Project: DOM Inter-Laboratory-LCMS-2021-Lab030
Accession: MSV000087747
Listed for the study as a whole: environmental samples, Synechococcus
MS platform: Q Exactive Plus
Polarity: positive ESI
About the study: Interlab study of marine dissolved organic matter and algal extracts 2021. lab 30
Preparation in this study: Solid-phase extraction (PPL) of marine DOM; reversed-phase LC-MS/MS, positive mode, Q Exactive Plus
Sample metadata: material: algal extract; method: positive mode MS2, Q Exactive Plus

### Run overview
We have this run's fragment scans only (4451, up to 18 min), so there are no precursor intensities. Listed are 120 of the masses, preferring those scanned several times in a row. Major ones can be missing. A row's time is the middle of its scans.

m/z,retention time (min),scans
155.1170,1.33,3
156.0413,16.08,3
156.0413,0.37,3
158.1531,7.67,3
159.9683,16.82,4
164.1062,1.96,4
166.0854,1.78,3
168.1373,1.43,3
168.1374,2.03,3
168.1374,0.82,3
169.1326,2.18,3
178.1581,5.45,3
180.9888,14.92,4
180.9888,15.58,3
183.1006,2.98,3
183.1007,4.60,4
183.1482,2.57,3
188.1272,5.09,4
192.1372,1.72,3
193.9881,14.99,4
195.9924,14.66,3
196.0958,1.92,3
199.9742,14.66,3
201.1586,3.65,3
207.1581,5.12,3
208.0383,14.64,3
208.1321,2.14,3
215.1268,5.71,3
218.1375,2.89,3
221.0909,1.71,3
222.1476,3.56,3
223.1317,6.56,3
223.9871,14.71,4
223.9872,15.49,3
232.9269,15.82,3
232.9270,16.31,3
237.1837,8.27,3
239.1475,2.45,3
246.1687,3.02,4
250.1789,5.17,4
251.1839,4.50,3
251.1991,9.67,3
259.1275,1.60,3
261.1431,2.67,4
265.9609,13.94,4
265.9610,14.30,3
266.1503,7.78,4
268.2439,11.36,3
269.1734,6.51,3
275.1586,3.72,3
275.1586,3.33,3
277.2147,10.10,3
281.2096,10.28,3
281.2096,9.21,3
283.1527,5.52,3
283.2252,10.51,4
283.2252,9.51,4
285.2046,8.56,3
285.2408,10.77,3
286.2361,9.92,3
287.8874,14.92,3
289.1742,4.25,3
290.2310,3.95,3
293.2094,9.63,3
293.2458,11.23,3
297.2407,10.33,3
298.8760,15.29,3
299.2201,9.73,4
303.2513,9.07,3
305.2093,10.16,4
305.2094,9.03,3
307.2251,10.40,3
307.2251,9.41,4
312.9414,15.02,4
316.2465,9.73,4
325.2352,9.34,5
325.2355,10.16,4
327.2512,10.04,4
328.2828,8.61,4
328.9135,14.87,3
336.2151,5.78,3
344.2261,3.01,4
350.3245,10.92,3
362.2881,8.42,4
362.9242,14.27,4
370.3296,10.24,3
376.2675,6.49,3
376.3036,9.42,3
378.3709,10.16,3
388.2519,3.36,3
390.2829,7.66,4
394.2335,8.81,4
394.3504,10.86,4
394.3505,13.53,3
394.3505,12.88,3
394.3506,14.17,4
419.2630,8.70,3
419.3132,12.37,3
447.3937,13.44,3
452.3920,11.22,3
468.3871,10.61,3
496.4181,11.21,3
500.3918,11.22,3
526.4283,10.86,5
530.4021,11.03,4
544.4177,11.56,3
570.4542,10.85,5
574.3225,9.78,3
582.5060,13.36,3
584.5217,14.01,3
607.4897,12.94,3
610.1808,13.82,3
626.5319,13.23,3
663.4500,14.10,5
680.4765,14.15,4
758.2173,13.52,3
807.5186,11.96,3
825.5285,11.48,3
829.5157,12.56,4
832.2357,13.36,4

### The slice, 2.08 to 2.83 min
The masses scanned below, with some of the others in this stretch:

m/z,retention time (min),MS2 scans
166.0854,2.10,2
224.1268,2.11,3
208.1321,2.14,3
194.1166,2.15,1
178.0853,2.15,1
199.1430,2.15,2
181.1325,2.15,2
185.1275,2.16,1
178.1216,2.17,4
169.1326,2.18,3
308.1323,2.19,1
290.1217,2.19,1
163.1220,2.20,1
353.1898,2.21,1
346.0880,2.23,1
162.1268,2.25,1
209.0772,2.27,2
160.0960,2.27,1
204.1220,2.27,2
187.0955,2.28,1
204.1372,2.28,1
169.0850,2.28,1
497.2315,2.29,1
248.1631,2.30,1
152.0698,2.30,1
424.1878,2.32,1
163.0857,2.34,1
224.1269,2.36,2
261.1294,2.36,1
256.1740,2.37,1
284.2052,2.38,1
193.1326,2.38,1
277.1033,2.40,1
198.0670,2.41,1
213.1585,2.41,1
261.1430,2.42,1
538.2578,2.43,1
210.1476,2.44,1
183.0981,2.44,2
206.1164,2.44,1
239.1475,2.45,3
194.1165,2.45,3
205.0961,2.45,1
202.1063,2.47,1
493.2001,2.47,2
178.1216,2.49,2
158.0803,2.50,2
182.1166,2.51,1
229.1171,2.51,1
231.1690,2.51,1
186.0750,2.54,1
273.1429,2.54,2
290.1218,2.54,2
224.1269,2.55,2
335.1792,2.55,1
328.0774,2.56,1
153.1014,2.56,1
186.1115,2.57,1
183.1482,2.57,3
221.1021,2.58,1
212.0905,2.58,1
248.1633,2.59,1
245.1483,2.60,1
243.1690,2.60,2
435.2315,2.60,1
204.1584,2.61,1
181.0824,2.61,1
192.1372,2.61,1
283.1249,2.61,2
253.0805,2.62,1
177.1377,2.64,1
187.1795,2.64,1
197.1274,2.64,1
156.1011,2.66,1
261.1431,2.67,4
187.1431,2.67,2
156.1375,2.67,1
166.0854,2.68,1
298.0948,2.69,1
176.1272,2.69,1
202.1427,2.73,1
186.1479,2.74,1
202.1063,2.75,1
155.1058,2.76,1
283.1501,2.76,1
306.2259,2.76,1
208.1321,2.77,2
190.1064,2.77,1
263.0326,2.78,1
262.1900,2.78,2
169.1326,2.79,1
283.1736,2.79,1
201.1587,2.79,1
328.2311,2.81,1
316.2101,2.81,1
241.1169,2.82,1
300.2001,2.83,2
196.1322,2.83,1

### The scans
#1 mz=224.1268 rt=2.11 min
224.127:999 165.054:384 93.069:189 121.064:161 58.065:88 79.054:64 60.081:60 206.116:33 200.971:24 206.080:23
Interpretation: The ion is C12H18NO3+.
Peaks:
  224.127 = C12H18NO3+ (precursor)
  206.116 = C12H16NO2+ (H2O lost)
  165.054 = C9H9O3+ (C3H9N lost)
  121.064 = C8H9O+ (C4H9NO2 lost)
  93.069 = C7H9+ (C5H9NO3 lost)
  79.054 = C6H7+ (C6H11NO3 lost)
  60.081 = C3H10N+ (C9H8O3 lost)
  58.065 = C3H8N+ (C9H10O3 lost)

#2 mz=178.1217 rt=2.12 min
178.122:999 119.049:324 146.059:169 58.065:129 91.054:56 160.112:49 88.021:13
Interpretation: The ion is C11H16NO+.
Candidates for C11H16NO [M]+, with the chance of each:
  (3-formylphenyl)methyl-trimethylazanium, C[N+](C)(C)Cc1cccc(C=O)c1 8%
  (2-formylphenyl)methyl-trimethylazanium, C[N+](C)(C)Cc1ccccc1C=O 8%
  trimethyl(phenacyl)azanium, C[N+](C)(C)CC(=O)c1ccccc1 8%
  (4-formylphenyl)methyl-trimethylazanium, C[N+](C)(C)Cc1ccc(C=O)cc1 4%
  something else 72%
Peaks:
  178.122 = C11H16NO+ (precursor)
  160.112 = C11H14N+ (H2O lost)
  119.049 = C8H7O+ (C3H9N lost)
  91.054 = C7H7+ (C4H9NO lost)
  58.065 = C3H8N+ (C8H8O lost)

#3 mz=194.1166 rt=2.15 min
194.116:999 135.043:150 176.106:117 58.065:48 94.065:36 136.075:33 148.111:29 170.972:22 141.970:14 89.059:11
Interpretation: The ion is C11H16NO2+.
Peaks:
  194.116 = C11H16NO2+ (precursor)
  176.106 = C11H14NO+ (H2O lost)
  148.111 = C10H14N+ (CH2O2 lost)
  136.075 = C8H10NO+ (C3H6O lost)
  135.043 = C8H7O2+ (C3H9N lost)
  94.065 = C6H8N+ (C5H8O2 lost)
  58.065 = C3H8N+ (C8H8O2 lost)

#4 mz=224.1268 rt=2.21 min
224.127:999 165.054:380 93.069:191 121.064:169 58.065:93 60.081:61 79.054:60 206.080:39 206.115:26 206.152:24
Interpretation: The ion is C12H18NO3+.
Peaks:
  224.127 = C12H18NO3+ (precursor)
  165.054 = C9H9O3+ (C3H9N lost)
  121.064 = C8H9O+ (C4H9NO2 lost)
  93.069 = C7H9+ (C5H9NO3 lost)
  79.054 = C6H7+ (C6H11NO3 lost)
  60.081 = C3H10N+ (C9H8O3 lost)
  58.065 = C3H8N+ (C9H10O3 lost)

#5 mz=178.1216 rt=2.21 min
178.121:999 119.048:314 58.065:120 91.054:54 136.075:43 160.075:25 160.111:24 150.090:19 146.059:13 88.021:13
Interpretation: The ion is C11H16NO+.
Candidates for C11H16NO [M]+, with the chance of each:
  (3-formylphenyl)methyl-trimethylazanium, C[N+](C)(C)Cc1cccc(C=O)c1 17%
  (2-formylphenyl)methyl-trimethylazanium, C[N+](C)(C)Cc1ccccc1C=O 17%
  trimethyl(phenacyl)azanium, C[N+](C)(C)CC(=O)c1ccccc1 16%
  (4-formylphenyl)methyl-trimethylazanium, C[N+](C)(C)Cc1ccc(C=O)cc1 4%
  something else 46%
Peaks:
  178.121 = C11H16NO+ (precursor)
  160.111 = C11H14N+ (H2O lost)
  150.090 = C9H12NO+ (C2H4 lost)
  136.075 = C8H10NO+ (C3H6 lost)
  119.048 = C8H7O+ (C3H9N lost)
  91.054 = C7H7+ (C4H9NO lost)
  58.065 = C3H8N+ (C8H8O lost)

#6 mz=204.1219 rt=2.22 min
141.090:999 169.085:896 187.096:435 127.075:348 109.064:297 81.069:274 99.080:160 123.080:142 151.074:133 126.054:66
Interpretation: The ion is C9H18NO4+.
Peaks:
  187.096 = C9H15O4+ (NH3 lost)
  169.085 = C9H13O3+ (H2O + NH3 lost)
  151.074 = C9H11O2+ (2 H2O + NH3 lost)
  141.090 = C8H13O2+ (CH5NO2 lost)
  127.075 = C7H11O2+ (C2H7NO2 lost)
  123.080 = C8H11O+
  109.064 = C7H9O+
  99.080 = C6H11O+ (C3H7NO3 lost)
  81.069 = C6H9+ (C3H9NO4 lost)

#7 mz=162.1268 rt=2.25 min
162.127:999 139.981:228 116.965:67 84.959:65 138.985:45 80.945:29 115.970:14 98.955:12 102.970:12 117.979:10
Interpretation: Likely inorganic or metal-containing ion.

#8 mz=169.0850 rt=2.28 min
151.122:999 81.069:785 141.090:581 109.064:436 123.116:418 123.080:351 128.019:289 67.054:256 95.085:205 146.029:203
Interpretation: C9H13O3+; most likely C9H12O3 as [M+H]+. No structure assigned.
Peaks:
  141.090 = C8H13O2+ (CO lost)
  123.080 = C8H11O+ (CH2O2 lost)
  109.064 = C7H9O+ (C2H4O2 lost)
  95.085 = C7H11+ (C2H2O3 lost)
  81.069 = C6H9+ (C3H4O3 lost)
  67.054 = C5H7+ (C4H6O3 lost)

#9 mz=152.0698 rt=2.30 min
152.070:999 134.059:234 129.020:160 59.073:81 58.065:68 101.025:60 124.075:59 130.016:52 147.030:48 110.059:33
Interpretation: The ion is C8H10NO2+.
Peaks:
  152.070 = C8H10NO2+ (precursor)
  134.059 = C8H8NO+ (H2O lost)
  124.075 = C7H10NO+ (CO lost)
  110.059 = C6H8NO+ (C2H2O lost)

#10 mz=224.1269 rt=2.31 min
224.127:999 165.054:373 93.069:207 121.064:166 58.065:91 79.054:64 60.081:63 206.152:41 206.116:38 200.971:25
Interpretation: The ion is C12H18NO3+.
Peaks:
  224.127 = C12H18NO3+ (precursor)
  206.116 = C12H16NO2+ (H2O lost)
  165.054 = C9H9O3+ (C3H9N lost)
  121.064 = C8H9O+ (C4H9NO2 lost)
  93.069 = C7H9+ (C5H9NO3 lost)
  79.054 = C6H7+ (C6H11NO3 lost)
  60.081 = C3H10N+ (C9H8O3 lost)
  58.065 = C3H8N+ (C9H10O3 lost)

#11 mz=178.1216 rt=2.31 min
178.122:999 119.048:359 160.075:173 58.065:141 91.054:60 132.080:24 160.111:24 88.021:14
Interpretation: The ion is C11H16NO+.
Candidates for C11H16NO [M]+, with the chance of each:
  (3-formylphenyl)methyl-trimethylazanium, C[N+](C)(C)Cc1cccc(C=O)c1 17%
  (2-formylphenyl)methyl-trimethylazanium, C[N+](C)(C)Cc1ccccc1C=O 17%
  trimethyl(phenacyl)azanium, C[N+](C)(C)CC(=O)c1ccccc1 16%
  (4-formylphenyl)methyl-trimethylazanium, C[N+](C)(C)Cc1ccc(C=O)cc1 4%
  something else 46%
Peaks:
  178.122 = C11H16NO+ (precursor)
  160.111 = C11H14N+ (H2O lost)
  132.080 = C9H10N+ (C2H6O lost)
  119.048 = C8H7O+ (C3H9N lost)
  91.054 = C7H7+ (C4H9NO lost)
  58.065 = C3H8N+ (C8H8O lost)

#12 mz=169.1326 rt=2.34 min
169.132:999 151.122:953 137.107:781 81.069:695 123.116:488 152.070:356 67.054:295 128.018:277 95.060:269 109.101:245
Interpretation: The ion is C9H17N2O+.
Peaks:
  169.132 = C9H17N2O+ (precursor)
  151.122 = C9H15N2+ (H2O lost)
  137.107 = C8H13N2+ (CH4O lost)
  109.101 = C8H13+ (CH4N2O lost)
  95.060 = C5H7N2+ (C4H10O lost)
  81.069 = C6H9+ (C3H8N2O lost)
  67.054 = C5H7+ (C4H10N2O lost)

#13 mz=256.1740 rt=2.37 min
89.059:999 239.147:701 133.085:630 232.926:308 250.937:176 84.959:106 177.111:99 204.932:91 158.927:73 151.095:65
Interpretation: Likely pentaethylene glycol, OCCOCCOCCOCCOCCO (C10H22O6, [M+NH4]+). Likely class: Organooxygen compounds.
Candidates for C10H22O6 [M+NH4]+, with the chance of each:
  pentaethylene glycol, OCCOCCOCCOCCOCCO 83%
  something else 17%
Peaks:
  239.147 = C10H23O6+ (NH3 lost)
  177.111 = C8H17O4+ (piece *CCOCCOCCOCCO)
  151.095 = C6H15O4+ (piece *OCCOCCOCCO)
  133.085 = C6H13O3+ (piece *CCOCCOCCO)
  89.059 = C4H9O2+ (piece *CCOCCO)

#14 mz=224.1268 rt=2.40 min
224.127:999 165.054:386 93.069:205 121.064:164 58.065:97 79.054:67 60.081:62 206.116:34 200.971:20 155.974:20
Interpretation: The ion is C12H18NO3+.
Peaks:
  224.127 = C12H18NO3+ (precursor)
  206.116 = C12H16NO2+ (H2O lost)
  165.054 = C9H9O3+ (C3H9N lost)
  121.064 = C8H9O+ (C4H9NO2 lost)
  93.069 = C7H9+ (C5H9NO3 lost)
  79.054 = C6H7+ (C6H11NO3 lost)
  60.081 = C3H10N+ (C9H8O3 lost)
  58.065 = C3H8N+ (C9H10O3 lost)

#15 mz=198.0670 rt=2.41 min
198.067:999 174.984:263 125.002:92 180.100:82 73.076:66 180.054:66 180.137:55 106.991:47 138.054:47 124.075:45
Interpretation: Low-mass fragments fit 124.075 C7H10NO+.

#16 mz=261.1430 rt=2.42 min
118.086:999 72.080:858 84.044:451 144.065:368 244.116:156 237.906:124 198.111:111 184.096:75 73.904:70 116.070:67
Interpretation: C11H21N2O5+; most likely C11H20N2O5 as [M+H]+. No structure assigned. Likely class: Carboxylic acids and derivatives.
Candidates for C11H20N2O5 [M+H]+, with the chance of each:
  COC(=O)C(N)CCC(=O)NC(C(=O)O)C(C)C (in silico) 12%
  something else 88%
Peaks:
  244.116 = C11H18NO5+ (NH3 lost)
  198.111 = C10H16NO3+ (CH5NO2 lost)
  184.096 = C9H14NO3+ (C2H7NO2 lost)
  144.065 = C6H10NO3+ (C5H11NO2 lost)
  118.086 = C5H12NO2+ (C6H9NO3 lost)
  116.070 = C5H10NO2+ (C6H11NO3 lost)
  84.044 = C4H6NO+ (C7H15NO4 lost)
  72.080 = C4H10N+ (C7H11NO5 lost)

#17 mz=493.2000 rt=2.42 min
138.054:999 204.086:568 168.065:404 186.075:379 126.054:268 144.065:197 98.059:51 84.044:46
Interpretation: C20H33N2O12+; most likely C20H32N2O12 as [M+H]+. No structure assigned. Likely class: Organooxygen compounds.
Peaks:
  204.086 = C8H14NO5+
  186.075 = C8H12NO4+
  168.065 = C8H10NO3+
  144.065 = C6H10NO3+
  138.054 = C7H8NO2+
  126.054 = C6H8NO2+
  98.059 = C5H8NO+
  84.044 = C4H6NO+

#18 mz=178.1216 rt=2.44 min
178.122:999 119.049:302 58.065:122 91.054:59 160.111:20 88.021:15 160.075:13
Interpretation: The ion is C11H16NO+. Likely class: Benzene and substituted derivatives.
Candidates for C11H16NO [M]+, with the chance of each:
  (3-formylphenyl)methyl-trimethylazanium, C[N+](C)(C)Cc1cccc(C=O)c1 18%
  (2-formylphenyl)methyl-trimethylazanium, C[N+](C)(C)Cc1ccccc1C=O 18%
  trimethyl(phenacyl)azanium, C[N+](C)(C)CC(=O)c1ccccc1 16%
  (4-formylphenyl)methyl-trimethylazanium, C[N+](C)(C)Cc1ccc(C=O)cc1 4%
  something else 44%
Peaks:
  178.122 = C11H16NO+ (precursor)
  160.111 = C11H14N+ (H2O lost)
  119.049 = C8H7O+ (C3H9N lost)
  91.054 = C7H7+ (C4H9NO lost)
  58.065 = C3H8N+ (C8H8O lost)

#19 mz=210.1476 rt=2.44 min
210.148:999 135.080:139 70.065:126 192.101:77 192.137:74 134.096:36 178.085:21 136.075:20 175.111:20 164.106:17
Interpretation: The ion is C12H20NO2+.
Peaks:
  210.148 = C12H20NO2+ (precursor)
  192.137 = C12H18NO+ (H2O lost)
  175.111 = C12H15O+ (H2O + NH3 lost)
  164.106 = C10H14NO+ (C2H6O lost)
  136.075 = C8H10NO+ (C4H10O lost)
  135.080 = C9H11O+ (C3H9NO lost)
  134.096 = C9H12N+ (C3H8O2 lost)
  70.065 = C4H8N+ (C8H12O2 lost)

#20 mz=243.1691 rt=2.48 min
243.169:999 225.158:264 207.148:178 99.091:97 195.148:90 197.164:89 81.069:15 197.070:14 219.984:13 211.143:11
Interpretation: C12H23N2O3+; most likely C12H22N2O3 as [M+H]+. No structure assigned.
Peaks:
  243.169 = C12H23N2O3+ (precursor)
  225.158 = C12H21N2O2+ (H2O lost)
  211.143 = C11H19N2O2+ (CH4O lost)
  207.148 = C12H19N2O+ (2 H2O lost)
  197.164 = C11H21N2O+ (CH2O2 lost)
  195.148 = C11H19N2O+ (CH4O2 lost)
  99.091 = C5H11N2+ (C7H12O3 lost)
  81.069 = C6H9+ (C6H14N2O3 lost)

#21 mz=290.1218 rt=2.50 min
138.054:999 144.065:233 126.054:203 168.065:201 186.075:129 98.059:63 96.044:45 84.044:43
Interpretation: The ion is C12H20NO7+.
Peaks:
  186.075 = C8H12NO4+ (C4H8O3 lost)
  168.065 = C8H10NO3+ (C4H10O4 lost)
  144.065 = C6H10NO3+ (C6H10O4 lost)
  138.054 = C7H8NO2+ (C5H12O5 lost)
  126.054 = C6H8NO2+ (C6H12O5 lost)
  98.059 = C5H8NO+ (C7H12O6 lost)
  96.044 = C5H6NO+ (C7H14O6 lost)
  84.044 = C4H6NO+

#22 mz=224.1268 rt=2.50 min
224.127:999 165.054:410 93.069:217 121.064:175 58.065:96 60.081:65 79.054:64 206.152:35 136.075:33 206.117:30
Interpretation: The ion is C12H18NO3+.
Peaks:
  224.127 = C12H18NO3+ (precursor)
  206.117 = C12H16NO2+ (H2O lost)
  165.054 = C9H9O3+ (C3H9N lost)
  136.075 = C8H10NO+ (C4H8O2 lost)
  121.064 = C8H9O+ (C4H9NO2 lost)
  93.069 = C7H9+ (C5H9NO3 lost)
  79.054 = C6H7+ (C6H11NO3 lost)
  60.081 = C3H10N+ (C9H8O3 lost)
  58.065 = C3H8N+ (C9H10O3 lost)

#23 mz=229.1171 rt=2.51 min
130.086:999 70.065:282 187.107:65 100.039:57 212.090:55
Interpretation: [M+H]+ of C10H16N2O4; a weak lead is methyl 1-(2-acetamidoacetyl)pyrrolidine-2-carboxylate, COC(=O)C1CCCN1C(=O)CNC(C)=O or something close to it. Likely class: Carboxylic acids and derivatives.
Candidates for C10H16N2O4 [M+H]+, with the chance of each:
  methyl 1-(2-acetamidoacetyl)pyrrolidine-2-carboxylate, COC(=O)C1CCCN1C(=O)CNC(C)=O 36%
  something else 64%
Peaks:
  212.090 = C10H14NO4+ (NH3 lost)
  187.107 = C8H15N2O3+ (C2H2O lost)
  130.086 = C6H12NO2+ (C4H5NO2 lost)
  100.039 = C4H6NO2+ (C6H11NO2 lost)
  70.065 = C4H8N+ (C6H9NO4 lost)

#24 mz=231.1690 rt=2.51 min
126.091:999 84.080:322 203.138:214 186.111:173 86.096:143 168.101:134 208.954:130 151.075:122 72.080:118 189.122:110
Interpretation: C11H23N2O3+; most likely C11H22N2O3 as [M+H]+. No structure assigned.
Peaks:
  203.138 = C9H19N2O3+ (C2H4 lost)
  189.122 = C8H17N2O3+ (C3H6 lost)
  186.111 = C9H16NO3+ (C2H7N lost)
  168.101 = C9H14NO2+
  126.091 = C7H12NO+ (C4H11NO2 lost)
  86.096 = C5H12N+ (C6H11NO3 lost)
  84.080 = C5H10N+ (C6H13NO3 lost)
  72.080 = C4H10N+ (C7H13NO3 lost)

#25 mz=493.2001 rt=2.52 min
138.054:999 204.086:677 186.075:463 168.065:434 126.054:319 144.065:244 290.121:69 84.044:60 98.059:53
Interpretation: C20H33N2O12+; most likely C20H32N2O12 as [M+H]+. No structure assigned. Likely class: Organooxygen compounds.
Peaks:
  290.121 = C12H20NO7+
  204.086 = C8H14NO5+
  186.075 = C8H12NO4+
  168.065 = C8H10NO3+
  144.065 = C6H10NO3+
  138.054 = C7H8NO2+
  126.054 = C6H8NO2+
  98.059 = C5H8NO+
  84.044 = C4H6NO+

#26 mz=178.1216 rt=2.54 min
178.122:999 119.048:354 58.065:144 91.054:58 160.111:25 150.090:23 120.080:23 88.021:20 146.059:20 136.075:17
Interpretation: The ion is C11H16NO+.
Candidates for C11H16NO [M]+, with the chance of each:
  (3-formylphenyl)methyl-trimethylazanium, C[N+](C)(C)Cc1cccc(C=O)c1 17%
  (2-formylphenyl)methyl-trimethylazanium, C[N+](C)(C)Cc1ccccc1C=O 17%
  trimethyl(phenacyl)azanium, C[N+](C)(C)CC(=O)c1ccccc1 16%
  (4-formylphenyl)methyl-trimethylazanium, C[N+](C)(C)Cc1ccc(C=O)cc1 4%
  something else 46%
Peaks:
  178.122 = C11H16NO+ (precursor)
  160.111 = C11H14N+ (H2O lost)
  150.090 = C9H12NO+ (C2H4 lost)
  136.075 = C8H10NO+ (C3H6 lost)
  120.080 = C8H10N+ (C3H6O lost)
  119.048 = C8H7O+ (C3H9N lost)
  91.054 = C7H7+ (C4H9NO lost)
  58.065 = C3H8N+ (C8H8O lost)

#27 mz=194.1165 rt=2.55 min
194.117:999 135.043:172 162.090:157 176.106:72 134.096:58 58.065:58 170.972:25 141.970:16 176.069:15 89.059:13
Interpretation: The ion is C11H16NO2+.
Peaks:
  194.117 = C11H16NO2+ (precursor)
  176.106 = C11H14NO+ (H2O lost)
  162.090 = C10H12NO+ (CH4O lost)
  135.043 = C8H7O2+ (C3H9N lost)
  134.096 = C9H12N+ (C2H4O2 lost)
  58.065 = C3H8N+ (C8H8O2 lost)

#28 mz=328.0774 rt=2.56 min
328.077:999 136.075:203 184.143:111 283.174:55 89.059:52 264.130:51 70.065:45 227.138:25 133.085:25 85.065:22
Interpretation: The ion is C12H19KNO7+. Likely class: Organooxygen compounds. This ion alone may not settle the call.
Peaks:
  328.077 = C12H19KNO7+ (precursor)
  136.075 = C8H10NO+ (C4H9KO6 lost)
  133.085 = C6H13O3+ (C6H6KNO4 lost)
  89.059 = C4H9O2+
  85.065 = C5H9O+
  70.065 = C4H8N+

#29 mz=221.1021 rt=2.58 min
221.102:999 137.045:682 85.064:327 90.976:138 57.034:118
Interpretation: C10H13N4O2+; most likely C10H12N4O2 as [M+H]+. No structure assigned. Likely class: Imidazopyrimidines.
Candidates for C10H12N4O2 [M+H]+, with the chance of each:
  CCC(=O)CCn1cnc2c(=O)[nH]cnc21 (in silico) 14%
  something else 86%
Peaks:
  221.102 = C10H13N4O2+ (precursor)
  137.045 = C5H5N4O+ (C5H8O lost)
  85.064 = C5H9O+ (C5H4N4O lost)
  57.034 = C3H5O+ (C7H8N4O lost)

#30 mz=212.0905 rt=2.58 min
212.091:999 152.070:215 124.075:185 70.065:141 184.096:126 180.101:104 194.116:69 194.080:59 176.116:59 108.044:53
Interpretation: Appears at about the same time as scan 23, and together they fit one molecule, C10H16N2O4, as [M+H]+ there and [M+H-NH3]+ here. That would make the ion C10H14NO4+.
Peaks:
  212.091 = C10H14NO4+ (precursor)
  194.080 = C10H12NO3+ (H2O lost)
  184.096 = C9H14NO3+ (CO lost)
  152.070 = C8H10NO2+ (C2H4O2 lost)
  124.075 = C7H10NO+ (C3H4O3 lost)
  108.044 = C6H6NO+ (C4H8O3 lost)
  70.065 = C4H8N+ (C6H6O4 lost)

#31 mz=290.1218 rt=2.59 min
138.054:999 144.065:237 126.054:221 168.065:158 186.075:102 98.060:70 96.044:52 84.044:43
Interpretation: The ion is C12H20NO7+. Likely class: Organooxygen compounds.
Peaks:
  186.075 = C8H12NO4+ (C4H8O3 lost)
  168.065 = C8H10NO3+ (C4H10O4 lost)
  144.065 = C6H10NO3+ (C6H10O4 lost)
  138.054 = C7H8NO2+ (C5H12O5 lost)
  126.054 = C6H8NO2+ (C6H12O5 lost)
  98.060 = C5H8NO+ (C7H12O6 lost)
  96.044 = C5H6NO+ (C7H14O6 lost)
  84.044 = C4H6NO+

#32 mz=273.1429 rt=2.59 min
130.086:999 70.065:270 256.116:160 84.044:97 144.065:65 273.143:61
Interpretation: C12H21N2O5+; most likely C12H20N2O5 as [M+H]+. No structure assigned. Likely class: Carboxylic acids and derivatives.
Candidates for C12H20N2O5 [M+H]+, with the chance of each:
  COC(=O)C(N)CCC(=O)N1CCCC1C(=O)OC (in silico) 17%
  something else 83%
Peaks:
  273.143 = C12H21N2O5+ (precursor)
  256.116 = C12H18NO5+ (NH3 lost)
  144.065 = C6H10NO3+ (C6H11NO2 lost)
  130.086 = C6H12NO2+ (C6H9NO3 lost)
  84.044 = C4H6NO+ (C8H15NO4 lost)
  70.065 = C4H8N+

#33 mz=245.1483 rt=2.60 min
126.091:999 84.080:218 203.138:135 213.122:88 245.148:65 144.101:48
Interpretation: C11H21N2O4+; most likely C11H20N2O4 as [M+H]+. No structure assigned. Likely class: Carboxylic acids and derivatives.
Candidates for C11H20N2O4 [M+H]+, with the chance of each:
  methyl (2S)-2,6-diacetamidohexanoate, COC(=O)C(CCCCNC(C)=O)NC(C)=O (in silico) 15%
  something else 85%
Peaks:
  245.148 = C11H21N2O4+ (precursor)
  213.122 = C10H17N2O3+ (CH4O lost)
  203.138 = C9H19N2O3+ (C2H2O lost)
  144.101 = C7H14NO2+ (C4H7NO2 lost)
  126.091 = C7H12NO+ (C4H9NO3 lost)
  84.080 = C5H10N+ (C6H11NO4 lost)

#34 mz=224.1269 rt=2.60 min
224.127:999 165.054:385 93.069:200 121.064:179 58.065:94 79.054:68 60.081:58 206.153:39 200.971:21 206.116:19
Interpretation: The ion is C12H18NO3+.
Peaks:
  224.127 = C12H18NO3+ (precursor)
  206.116 = C12H16NO2+ (H2O lost)
  165.054 = C9H9O3+ (C3H9N lost)
  121.064 = C8H9O+ (C4H9NO2 lost)
  93.069 = C7H9+ (C5H9NO3 lost)
  79.054 = C6H7+ (C6H11NO3 lost)
  60.081 = C3H10N+ (C9H8O3 lost)
  58.065 = C3H8N+ (C9H10O3 lost)

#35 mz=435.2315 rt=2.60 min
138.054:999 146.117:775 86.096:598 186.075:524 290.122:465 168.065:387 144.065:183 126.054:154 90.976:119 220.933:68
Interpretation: C19H35N2O9+; most likely C19H34N2O9 as [M+H]+. No structure assigned.
Peaks:
  290.122 = C12H20NO7+ (C7H15NO2 lost)
  186.075 = C8H12NO4+
  168.065 = C8H10NO3+
  146.117 = C7H16NO2+
  144.065 = C6H10NO3+
  138.054 = C7H8NO2+
  126.054 = C6H8NO2+
  86.096 = C5H12N+

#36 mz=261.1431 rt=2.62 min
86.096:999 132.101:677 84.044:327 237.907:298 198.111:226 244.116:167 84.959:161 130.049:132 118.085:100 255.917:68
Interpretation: Formula C11H20N2O5, ion [M+H]+. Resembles gamma-Glutamylleucine (CC(C)CC(NC(=O)CCC(N)C(=O)O)C(=O)O) but not peak for peak; possibly an isomer.
Peaks:
  244.116 = C11H18NO5+ (NH3 lost)
  198.111 = C10H16NO3+ (CH5NO2 lost)
  132.101 = C6H14NO2+ (C5H7NO3 lost)
  130.049 = C5H8NO3+ (C6H13NO2 lost)
  86.096 = C5H12N+ (C6H9NO5 lost)
  84.044 = C4H6NO+ (C7H15NO4 lost)

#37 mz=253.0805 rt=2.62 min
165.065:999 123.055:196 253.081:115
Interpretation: The ion is C11H13N2O5+.
Peaks:
  253.081 = C11H13N2O5+ (precursor)
  165.065 = C8H9N2O2+ (C3H4O3 lost)
  123.055 = C6H7N2O+ (C5H6O4 lost)

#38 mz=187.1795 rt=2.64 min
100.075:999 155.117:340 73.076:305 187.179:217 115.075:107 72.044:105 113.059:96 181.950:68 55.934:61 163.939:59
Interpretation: C10H23N2O+; most likely C10H22N2O as [M+H]+. No structure assigned.
Peaks:
  187.179 = C10H23N2O+ (precursor)
  100.075 = C5H10NO+ (C5H13N lost)
  73.076 = C3H9N2+ (C7H14O lost)
  72.044 = C3H6NO+ (C7H17N lost)

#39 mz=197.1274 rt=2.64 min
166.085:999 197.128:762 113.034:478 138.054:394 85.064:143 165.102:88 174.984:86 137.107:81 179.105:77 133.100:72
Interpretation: The ion is C10H17N2O2+.
Peaks:
  197.128 = C10H17N2O2+ (precursor)
  166.085 = C9H12NO2+ (CH5N lost)
  165.102 = C9H13N2O+ (CH4O lost)
  138.054 = C7H8NO2+ (C3H9N lost)
  137.107 = C8H13N2+ (C2H4O2 lost)
  113.034 = C4H5N2O2+ (C6H12 lost)
  85.064 = C5H9O+ (C5H8N2O lost)

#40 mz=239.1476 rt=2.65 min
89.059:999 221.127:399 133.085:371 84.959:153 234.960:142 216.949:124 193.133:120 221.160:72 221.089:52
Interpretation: This mass peaks at the same time as that of scan 13, and the two masses fit one molecule, C10H22O6, as [M+NH4]+ there and [M+H]+ here. That would make the ion C10H23O6+.
Candidates for C10H22O6 [M+H]+, with the chance of each:
  pentaethylene glycol, OCCOCCOCCOCCOCCO 31%
  something else 69%
Peaks:
  133.085 = C6H13O3+ (C4H10O3 lost)
  89.059 = C4H9O2+ (C6H14O4 lost)

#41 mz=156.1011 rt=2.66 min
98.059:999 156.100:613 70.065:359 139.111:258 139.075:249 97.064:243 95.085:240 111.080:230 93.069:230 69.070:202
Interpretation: C8H14NO2+; most likely C8H13NO2 as [M+H]+. No structure assigned.
Peaks:
  156.100 = C8H14NO2+ (precursor)
  139.075 = C8H11O2+ (NH3 lost)
  111.080 = C7H11O+ (CH3NO lost)
  98.059 = C5H8NO+ (C3H6O lost)
  97.064 = C6H9O+ (C2H5NO lost)
  95.085 = C7H11+ (CH3NO2 lost)
  93.069 = C7H9+ (CH5NO2 lost)
  70.065 = C4H8N+ (C4H6O2 lost)
  69.070 = C5H9+ (C3H5NO2 lost)

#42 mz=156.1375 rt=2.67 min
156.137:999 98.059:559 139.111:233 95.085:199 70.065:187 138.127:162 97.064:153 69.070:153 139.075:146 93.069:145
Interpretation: The ion is C9H18NO+.
Peaks:
  156.137 = C9H18NO+ (precursor)
  139.111 = C9H15O+ (NH3 lost)
  138.127 = C9H16N+ (H2O lost)
  98.059 = C5H8NO+ (C4H10 lost)
  97.064 = C6H9O+ (C3H9N lost)
  95.085 = C7H11+ (C2H7NO lost)
  93.069 = C7H9+
  70.065 = C4H8N+ (C5H10O lost)
  69.070 = C5H9+ (C4H9NO lost)

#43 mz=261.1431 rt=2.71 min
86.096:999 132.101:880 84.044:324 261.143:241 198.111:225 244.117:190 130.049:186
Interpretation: C11H20N2O5, seen as [M+H]+. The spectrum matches gamma-Glutamylleucine, CC(C)CC(NC(=O)CCC(N)C(=O)O)C(=O)O (MSI level 2). A positional isomer or stereoisomer could give the same spectrum.
Peaks:
  261.143 = C11H21N2O5+ (precursor)
  244.117 = C11H18NO5+ (NH3 lost)
  198.111 = C10H16NO3+ (CH5NO2 lost)
  132.101 = C6H14NO2+ (C5H7NO3 lost)
  130.049 = C5H8NO3+ (C6H13NO2 lost)
  86.096 = C5H12N+ (C6H9NO5 lost)
  84.044 = C4H6NO+ (C7H15NO4 lost)

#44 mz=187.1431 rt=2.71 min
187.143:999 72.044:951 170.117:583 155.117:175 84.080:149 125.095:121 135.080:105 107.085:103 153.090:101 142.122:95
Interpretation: The ion is C9H19N2O2+.
Peaks:
  187.143 = C9H19N2O2+ (precursor)
  170.117 = C9H16NO2+ (NH3 lost)
  155.117 = C8H15N2O+ (CH4O lost)
  142.122 = C8H16NO+ (CH3NO lost)
  125.095 = C8H13O+ (CH6N2O lost)
  107.085 = C8H11+
  84.080 = C5H10N+ (C4H9NO2 lost)
  72.044 = C3H6NO+ (C6H13NO lost)

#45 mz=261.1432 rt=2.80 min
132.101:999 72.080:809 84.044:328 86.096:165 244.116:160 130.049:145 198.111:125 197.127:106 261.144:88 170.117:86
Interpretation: C11H20N2O5, [M+H]+: gamma-Glutamylleucine or an isomer (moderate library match). CC(C)CC(NC(=O)CCC(N)C(=O)O)C(=O)O. (Organic acids and derivatives > Carboxylic acids and derivatives).
Peaks:
  261.144 = C11H21N2O5+ (precursor)
  244.116 = C11H18NO5+ (NH3 lost)
  198.111 = C10H16NO3+ (CH5NO2 lost)
  170.117 = C9H16NO2+ (C2H5NO3 lost)
  132.101 = C6H14NO2+ (C5H7NO3 lost)
  130.049 = C5H8NO3+ (C6H13NO2 lost)
  86.096 = C5H12N+ (C6H9NO5 lost)
  84.044 = C4H6NO+ (C7H15NO4 lost)

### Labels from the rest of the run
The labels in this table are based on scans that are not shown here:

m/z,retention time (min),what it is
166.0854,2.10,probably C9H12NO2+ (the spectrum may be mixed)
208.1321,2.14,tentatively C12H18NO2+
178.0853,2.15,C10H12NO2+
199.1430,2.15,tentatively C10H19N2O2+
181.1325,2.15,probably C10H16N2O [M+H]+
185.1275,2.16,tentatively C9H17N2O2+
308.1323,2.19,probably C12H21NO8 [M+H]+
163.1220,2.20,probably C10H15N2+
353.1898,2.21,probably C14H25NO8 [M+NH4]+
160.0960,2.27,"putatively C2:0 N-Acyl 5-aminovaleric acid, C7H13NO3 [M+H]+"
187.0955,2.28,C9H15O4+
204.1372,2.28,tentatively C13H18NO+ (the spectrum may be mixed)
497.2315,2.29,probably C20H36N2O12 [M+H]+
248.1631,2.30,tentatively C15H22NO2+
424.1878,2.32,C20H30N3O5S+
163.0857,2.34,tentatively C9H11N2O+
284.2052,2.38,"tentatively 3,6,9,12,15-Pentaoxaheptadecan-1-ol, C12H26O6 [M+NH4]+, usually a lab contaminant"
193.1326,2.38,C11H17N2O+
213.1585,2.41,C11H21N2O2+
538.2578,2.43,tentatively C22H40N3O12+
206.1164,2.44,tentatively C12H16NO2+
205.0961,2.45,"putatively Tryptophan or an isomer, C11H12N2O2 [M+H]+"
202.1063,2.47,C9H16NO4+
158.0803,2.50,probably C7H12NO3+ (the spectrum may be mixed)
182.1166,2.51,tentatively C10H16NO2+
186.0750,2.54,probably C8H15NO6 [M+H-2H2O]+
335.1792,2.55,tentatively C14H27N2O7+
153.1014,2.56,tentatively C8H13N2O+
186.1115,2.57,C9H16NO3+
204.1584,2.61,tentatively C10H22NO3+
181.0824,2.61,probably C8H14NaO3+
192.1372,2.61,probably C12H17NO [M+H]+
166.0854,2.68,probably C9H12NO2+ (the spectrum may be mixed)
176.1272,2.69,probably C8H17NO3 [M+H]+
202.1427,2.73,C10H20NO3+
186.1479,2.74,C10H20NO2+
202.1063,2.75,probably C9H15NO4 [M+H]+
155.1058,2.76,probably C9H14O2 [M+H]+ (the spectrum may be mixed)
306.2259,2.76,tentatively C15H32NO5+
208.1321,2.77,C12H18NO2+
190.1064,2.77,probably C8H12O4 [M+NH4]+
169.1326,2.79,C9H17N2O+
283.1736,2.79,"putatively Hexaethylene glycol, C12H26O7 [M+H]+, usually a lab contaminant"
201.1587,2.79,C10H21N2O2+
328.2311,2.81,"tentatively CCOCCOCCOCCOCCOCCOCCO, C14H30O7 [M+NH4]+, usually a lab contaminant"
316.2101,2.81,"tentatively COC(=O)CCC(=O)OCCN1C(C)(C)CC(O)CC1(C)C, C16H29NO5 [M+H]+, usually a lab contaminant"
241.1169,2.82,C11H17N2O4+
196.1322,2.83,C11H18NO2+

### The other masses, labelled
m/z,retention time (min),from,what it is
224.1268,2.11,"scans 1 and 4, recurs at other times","C12H18NO3+ (perhaps background, or a peak's tail)"
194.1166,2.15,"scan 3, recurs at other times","C11H16NO2+ (perhaps background, or a peak's tail)"
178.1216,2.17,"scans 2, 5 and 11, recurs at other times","C11H16NO+ (perhaps background, or a peak's tail)"
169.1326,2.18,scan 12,C9H17N2O+
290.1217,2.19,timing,probably [M+H-H2O]+ of the molecule that gives 308.1323 (C12H21NO8)
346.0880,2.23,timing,probably [M+K]+ of the molecule that gives 308.1323 (C12H21NO8)
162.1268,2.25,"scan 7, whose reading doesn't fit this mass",unknown
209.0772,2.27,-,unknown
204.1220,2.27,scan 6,C9H18NO4+
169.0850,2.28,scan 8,probably C9H12O3 [M+H]+
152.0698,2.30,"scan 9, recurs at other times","C8H10NO2+ (perhaps background, or a peak's tail)"
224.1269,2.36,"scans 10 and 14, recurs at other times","C12H18NO3+ (perhaps background, or a peak's tail)"
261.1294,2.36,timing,"probably [M+Na]+ of the molecule that gives 256.1740 (likely pentaethylene glycol), usually a lab contaminant"
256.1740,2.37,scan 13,"likely pentaethylene glycol, C10H22O6 [M+NH4]+, usually a lab contaminant"
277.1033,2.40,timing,"probably [M+K]+ of the molecule that gives 256.1740 (likely pentaethylene glycol), usually a lab contaminant"
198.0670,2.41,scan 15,unknown
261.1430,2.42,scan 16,probably C11H20N2O5 [M+H]+
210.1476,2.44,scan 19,C12H20NO2+
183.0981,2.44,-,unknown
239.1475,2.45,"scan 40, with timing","probably [M+H]+ of the molecule that gives 256.1740 (likely pentaethylene glycol), usually a lab contaminant"
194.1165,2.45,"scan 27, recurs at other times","C11H16NO2+ (perhaps background, or a peak's tail)"
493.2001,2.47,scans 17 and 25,probably C20H32N2O12 [M+H]+
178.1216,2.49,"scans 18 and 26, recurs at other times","C11H16NO+ (perhaps background, or a peak's tail)"
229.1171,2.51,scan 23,"tentatively methyl 1-(2-acetamidoacetyl)pyrrolidine-2-carboxylate or an isomer, C10H16N2O4 [M+H]+"
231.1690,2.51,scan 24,probably C11H22N2O3 [M+H]+
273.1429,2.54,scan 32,probably C12H20N2O5 [M+H]+
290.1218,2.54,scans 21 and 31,C12H20NO7+
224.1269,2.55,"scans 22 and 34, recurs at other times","C12H18NO3+ (perhaps background, or a peak's tail)"
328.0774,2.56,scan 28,probably C12H19KNO7+
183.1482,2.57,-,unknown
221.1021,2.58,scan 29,probably C10H12N4O2 [M+H]+
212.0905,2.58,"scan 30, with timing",probably [M+H-NH3]+ of the molecule that gives 229.1171 (C10H16N2O4)
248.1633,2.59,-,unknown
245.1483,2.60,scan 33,probably C11H20N2O4 [M+H]+
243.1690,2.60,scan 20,probably C12H22N2O3 [M+H]+
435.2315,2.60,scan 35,probably C19H34N2O9 [M+H]+
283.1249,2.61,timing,probably [M+Na]+ of the molecule that gives 261.1431 (putatively gamma-Glutamylleucine or an isomer)
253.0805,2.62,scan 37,C11H13N2O5+
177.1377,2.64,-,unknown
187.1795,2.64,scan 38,probably C10H22N2O [M+H]+
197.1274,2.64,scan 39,C10H17N2O2+
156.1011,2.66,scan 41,probably C8H13NO2 [M+H]+
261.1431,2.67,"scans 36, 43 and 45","putatively gamma-Glutamylleucine or an isomer, C11H20N2O5 [M+H]+"
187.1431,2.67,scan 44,C9H19N2O2+
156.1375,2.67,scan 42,C9H18NO+
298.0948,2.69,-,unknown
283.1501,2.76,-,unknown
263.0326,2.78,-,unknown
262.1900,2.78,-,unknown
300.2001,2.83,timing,"probably [M+NH4]+ of the molecule that gives 283.1736 (putatively Hexaethylene glycol), usually a lab contaminant"

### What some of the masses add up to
- At 2.19 min, 3 masses probably come from one molecule, C12H21NO8: 308.1323 [M+H]+, 346.0880 [M+K]+ and 290.1217 [M+H-H2O]+.
- At 2.37 min, 4 masses probably come from one molecule, likely pentaethylene glycol (C10H22O6), usually a lab contaminant: 256.1740 [M+NH4]+, 239.1475 [M+H]+, 261.1294 [M+Na]+ and 277.1033 [M+K]+.
- At 2.51 min, 2 masses probably come from one molecule, tentatively methyl 1-(2-acetamidoacetyl)pyrrolidine-2-carboxylate or an isomer (C10H16N2O4): 229.1171 [M+H]+ and 212.0905 [M+H-NH3]+.
- At 2.67 min, 2 masses probably come from one molecule, putatively gamma-Glutamylleucine or an isomer (C11H20N2O5): 261.1431 [M+H]+ and 283.1249 [M+Na]+.
- At 2.79 min, 2 masses probably come from one molecule, putatively Hexaethylene glycol (C12H26O7), usually a lab contaminant: 283.1736 [M+H]+ and 300.2001 [M+NH4]+.